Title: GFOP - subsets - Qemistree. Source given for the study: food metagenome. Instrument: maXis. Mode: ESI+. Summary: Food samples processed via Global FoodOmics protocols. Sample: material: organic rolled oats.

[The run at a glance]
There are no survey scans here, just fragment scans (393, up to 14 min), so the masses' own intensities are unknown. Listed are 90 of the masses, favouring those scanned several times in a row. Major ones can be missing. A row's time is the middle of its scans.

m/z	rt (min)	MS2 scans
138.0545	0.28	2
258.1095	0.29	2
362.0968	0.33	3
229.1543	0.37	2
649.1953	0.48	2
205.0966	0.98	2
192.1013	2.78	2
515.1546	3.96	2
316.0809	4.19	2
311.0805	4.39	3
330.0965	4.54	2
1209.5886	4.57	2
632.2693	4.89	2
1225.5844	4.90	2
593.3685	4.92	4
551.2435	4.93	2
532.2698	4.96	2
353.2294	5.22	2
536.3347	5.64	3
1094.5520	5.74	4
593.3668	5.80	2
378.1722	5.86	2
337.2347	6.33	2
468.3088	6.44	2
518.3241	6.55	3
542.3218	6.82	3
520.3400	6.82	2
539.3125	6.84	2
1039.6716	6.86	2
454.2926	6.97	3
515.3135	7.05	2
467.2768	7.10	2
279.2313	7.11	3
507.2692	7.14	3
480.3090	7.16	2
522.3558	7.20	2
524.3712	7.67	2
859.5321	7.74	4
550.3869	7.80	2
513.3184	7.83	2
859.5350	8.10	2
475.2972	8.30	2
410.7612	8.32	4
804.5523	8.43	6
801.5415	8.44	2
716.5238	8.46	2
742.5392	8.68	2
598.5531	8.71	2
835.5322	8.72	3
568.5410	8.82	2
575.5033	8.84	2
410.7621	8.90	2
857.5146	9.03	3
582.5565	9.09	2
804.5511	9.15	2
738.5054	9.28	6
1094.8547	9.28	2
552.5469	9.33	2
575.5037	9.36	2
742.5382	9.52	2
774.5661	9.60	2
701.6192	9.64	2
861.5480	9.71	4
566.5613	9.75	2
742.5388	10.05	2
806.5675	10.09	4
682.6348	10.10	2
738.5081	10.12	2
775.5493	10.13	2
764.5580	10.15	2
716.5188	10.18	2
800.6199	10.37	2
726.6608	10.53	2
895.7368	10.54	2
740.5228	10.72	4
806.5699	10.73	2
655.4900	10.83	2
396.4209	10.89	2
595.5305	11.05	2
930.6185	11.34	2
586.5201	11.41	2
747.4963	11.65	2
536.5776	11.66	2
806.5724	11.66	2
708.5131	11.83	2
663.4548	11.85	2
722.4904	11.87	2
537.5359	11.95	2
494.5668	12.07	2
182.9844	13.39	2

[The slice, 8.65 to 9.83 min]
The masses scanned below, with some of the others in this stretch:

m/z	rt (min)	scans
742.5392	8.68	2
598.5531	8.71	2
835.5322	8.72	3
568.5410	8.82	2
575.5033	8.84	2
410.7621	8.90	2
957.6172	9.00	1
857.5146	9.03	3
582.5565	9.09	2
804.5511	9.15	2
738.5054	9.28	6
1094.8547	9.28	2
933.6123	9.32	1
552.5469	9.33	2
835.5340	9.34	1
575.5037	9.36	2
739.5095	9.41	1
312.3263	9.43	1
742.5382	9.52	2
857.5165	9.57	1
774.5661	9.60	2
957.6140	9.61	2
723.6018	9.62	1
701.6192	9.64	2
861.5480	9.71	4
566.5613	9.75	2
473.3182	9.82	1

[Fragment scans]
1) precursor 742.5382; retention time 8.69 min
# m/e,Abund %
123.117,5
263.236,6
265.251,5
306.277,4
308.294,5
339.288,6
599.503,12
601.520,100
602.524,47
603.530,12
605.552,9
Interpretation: phosphatidylethanolamine; PE 36:3; C41H76NO8P; [M+H]+.
Peaks: 123.117: C9H15+; 263.236: C18H31O+; 265.251: C18H33O+; 306.277: C20H36NO+; 308.294: C20H38NO+; 339.288: C21H39O3+; 599.503: C39H67O4+; 601.520: C39H69O4+ (loss of C2H8NO4P); 605.552: C39H73O4+ (loss of C2H4NO4P)

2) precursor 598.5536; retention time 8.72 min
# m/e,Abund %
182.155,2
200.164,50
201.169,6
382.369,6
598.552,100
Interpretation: Best ion formula, uncertain: C35H72N3O4+. Estimated probability 0.50.
Peaks: 200.164: C11H22NO2+; 382.369: C24H48NO2+; 598.552: precursor

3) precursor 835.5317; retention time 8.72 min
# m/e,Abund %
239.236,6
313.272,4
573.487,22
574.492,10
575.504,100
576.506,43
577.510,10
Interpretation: A weak lead: PI 34:2, C43H79O13P, [M+H]+. Estimated probability 0.63.
Peaks: 239.236: C16H31O+; 313.272: C19H37O3+; 573.487: C37H65O4+; 575.504: C37H67O4+

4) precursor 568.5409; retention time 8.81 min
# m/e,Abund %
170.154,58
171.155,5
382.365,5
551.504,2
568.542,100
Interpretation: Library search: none. Formula candidates: C34H70N3O3+ 0.12.

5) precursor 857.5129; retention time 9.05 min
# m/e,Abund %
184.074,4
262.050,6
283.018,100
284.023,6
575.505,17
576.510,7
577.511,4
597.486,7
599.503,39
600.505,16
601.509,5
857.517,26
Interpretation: [M+Na]+ of PI 34:2, C43H79O13P. Estimated probability 0.97.
Peaks: 283.018: C6H13NaO9P+; 575.505: C37H67O4+; 599.503: C39H67O4+; 857.517: precursor

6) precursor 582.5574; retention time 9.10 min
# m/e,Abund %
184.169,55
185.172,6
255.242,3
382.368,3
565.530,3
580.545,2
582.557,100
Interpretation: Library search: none. Formula candidates: C35H72N3O3+ 0.67; C40H72NO+ 0.32. The first would be C35H71N3O3 as [M+H]+. If C35H72N3O3+: assigned ions: 565.530 C35H69N2O3+, 382.368 C24H48NO2+, 255.242 C15H31N2O+, 184.169 C11H22NO+.

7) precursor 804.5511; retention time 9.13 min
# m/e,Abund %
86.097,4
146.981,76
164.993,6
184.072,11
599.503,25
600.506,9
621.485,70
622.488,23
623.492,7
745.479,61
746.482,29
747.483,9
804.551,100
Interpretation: A weak lead: PC 36:4, C44H80NO8P, [M+Na]+. Estimated probability 0.60.
Peaks: 86.097: C5H12N+; 146.981: C2H5NaO4P+; 745.479: C41H71NaO8P+ (loss of C3H9N); 804.551: precursor

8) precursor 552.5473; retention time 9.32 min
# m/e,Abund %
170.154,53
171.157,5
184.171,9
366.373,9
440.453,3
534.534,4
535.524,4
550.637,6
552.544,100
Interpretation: C34H70N3O2+; most likely C34H69N3O2 as [M+H]+. No structure assigned. Estimated probability 0.79. Class: Fatty Acyls.
Peaks: 170.154: C10H20NO+; 366.373: C24H48NO+ (loss of C10H22N2O); 534.534: C34H68N3O+ (loss of H2O); 552.544: precursor
Candidates for C34H69N3O2 [M+H]+, with the chance of each: CCCCCCCCCCCCCCCCCCCC(=O)NCCCCNCCCNC(=O)CCCCCC (in silico) 0.12; none of these 0.88

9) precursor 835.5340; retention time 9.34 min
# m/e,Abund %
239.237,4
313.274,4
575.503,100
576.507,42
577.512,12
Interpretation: A weak lead: PI 34:2, C43H79O13P, [M+H]+. Estimated probability 0.64.
Peaks: 239.237: C16H31O+; 313.274: C19H37O3+; 575.503: C37H67O4+

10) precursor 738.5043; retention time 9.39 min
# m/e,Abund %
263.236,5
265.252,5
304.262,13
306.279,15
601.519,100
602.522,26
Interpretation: C39H74NNaO8P+; most likely C39H74NO8P as [M+Na]+. No structure assigned. Estimated probability 0.82.
Peaks: 263.236: C18H31O+; 265.252: C18H33O+; 304.262: C20H34NO+; 306.279: C20H36NO+

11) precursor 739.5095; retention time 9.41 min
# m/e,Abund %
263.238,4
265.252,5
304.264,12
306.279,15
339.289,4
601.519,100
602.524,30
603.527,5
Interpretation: A weak lead: PE 34:2, C39H74NO8P, [M+Na]+. The selected precursor is its M+1 isotope peak. Estimated probability 0.65.

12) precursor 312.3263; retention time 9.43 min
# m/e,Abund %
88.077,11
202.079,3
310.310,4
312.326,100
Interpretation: Best ion formula, uncertain: C20H42NO+.

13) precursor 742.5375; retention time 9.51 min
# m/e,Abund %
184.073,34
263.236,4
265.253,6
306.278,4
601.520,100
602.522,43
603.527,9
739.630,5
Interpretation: Ion formula C41H77NO8P+; adduct and structure open. Estimated probability 0.99. Class: Glycerophospholipids.
Peaks: 184.073: C5H15NO4P+; 263.236: C18H31O+; 265.253: C18H33O+; 306.278: C20H36NO+; 601.520: C39H69O4+ (loss of C2H8NO4P)

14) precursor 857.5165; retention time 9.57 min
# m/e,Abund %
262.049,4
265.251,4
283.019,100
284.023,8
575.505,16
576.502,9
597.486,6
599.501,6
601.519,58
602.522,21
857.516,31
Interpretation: C43H79NaO13P+; most likely C43H79O13P as [M+Na]+. No structure assigned. Estimated probability 0.97.
Peaks: 575.505: C37H67O4+; 601.519: C39H69O4+; 857.516: precursor

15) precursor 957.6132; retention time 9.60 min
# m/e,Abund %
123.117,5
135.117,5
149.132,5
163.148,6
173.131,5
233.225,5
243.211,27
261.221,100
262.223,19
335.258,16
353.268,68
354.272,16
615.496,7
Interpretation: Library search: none. No confident formula. Small ions: 163.148 C12H19+, 149.132 C11H17+, 123.117 C9H15+.

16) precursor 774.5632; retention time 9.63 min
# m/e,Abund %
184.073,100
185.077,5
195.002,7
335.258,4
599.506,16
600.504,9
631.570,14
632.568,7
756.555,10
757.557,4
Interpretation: C42H81NO9P+; most likely C42H80NO9P as [M+H]+. No structure assigned. Estimated probability 0.85.
Peaks: 184.073: C5H15NO4P+; 335.258: C21H35O3+; 756.555: C42H79NO8P+ (loss of H2O)

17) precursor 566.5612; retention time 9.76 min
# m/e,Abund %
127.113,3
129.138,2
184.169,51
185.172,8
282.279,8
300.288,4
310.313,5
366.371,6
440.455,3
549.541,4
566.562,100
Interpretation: C35H72N3O2+; most likely C35H71N3O2 as [M+H]+. No structure assigned. Estimated probability 0.85.
Peaks: 129.138: C7H17N2+; 184.169: C11H22NO+; 282.279: C18H36NO+; 300.288: C18H38NO2+; 366.371: C24H48NO+; 440.455: C27H58N3O+ (loss of C8H14O); 566.562: precursor
Candidates for C35H71N3O2 [M+H]+, with the chance of each: CCCCCCCCCCCCCCCCCCCC(=O)NCCCCNCCCNC(=O)CCCCCCC (in silico) 0.14; none of these 0.86

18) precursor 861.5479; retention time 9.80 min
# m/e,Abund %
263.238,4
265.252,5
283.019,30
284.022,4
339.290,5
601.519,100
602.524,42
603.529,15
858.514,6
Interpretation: C45H82O13P+; most likely C45H81O13P as [M+H]+. No structure assigned. Estimated probability 0.84.
Peaks: 263.238: C18H31O+; 265.252: C18H33O+; 339.290: C21H39O3+; 601.519: C39H69O4+

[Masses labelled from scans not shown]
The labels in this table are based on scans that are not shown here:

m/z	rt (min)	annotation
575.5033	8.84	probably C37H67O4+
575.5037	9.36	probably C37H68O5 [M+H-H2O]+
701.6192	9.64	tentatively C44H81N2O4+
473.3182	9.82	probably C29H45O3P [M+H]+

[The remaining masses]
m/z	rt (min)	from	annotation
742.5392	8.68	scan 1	PE 36:3, C41H76NO8P [M+H]+
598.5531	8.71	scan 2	tentatively C35H72N3O4+
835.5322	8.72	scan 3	tentatively PI 34:2, C43H79O13P [M+H]+
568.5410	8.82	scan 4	unknown
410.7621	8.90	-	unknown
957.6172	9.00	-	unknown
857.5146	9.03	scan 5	PI 34:2, C43H79O13P [M+Na]+
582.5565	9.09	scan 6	unknown
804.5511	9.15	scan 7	tentatively PC 36:4, C44H80NO8P [M+Na]+
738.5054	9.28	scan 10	probably C39H74NO8P [M+Na]+
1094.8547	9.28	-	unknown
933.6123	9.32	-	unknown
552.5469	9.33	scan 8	probably C34H69N3O2 [M+H]+
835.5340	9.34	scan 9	tentatively PI 34:2, C43H79O13P [M+H]+
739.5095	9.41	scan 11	perhaps an isotope peak of C39H74NNaO8P+
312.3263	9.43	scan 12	tentatively C20H42NO+
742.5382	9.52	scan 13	C41H77NO8P+
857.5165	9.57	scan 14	probably C43H79O13P [M+Na]+
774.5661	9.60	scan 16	probably C42H80NO9P [M+H]+
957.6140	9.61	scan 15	unknown
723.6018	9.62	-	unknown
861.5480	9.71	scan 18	probably C45H81O13P [M+H]+
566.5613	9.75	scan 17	probably C35H71N3O2 [M+H]+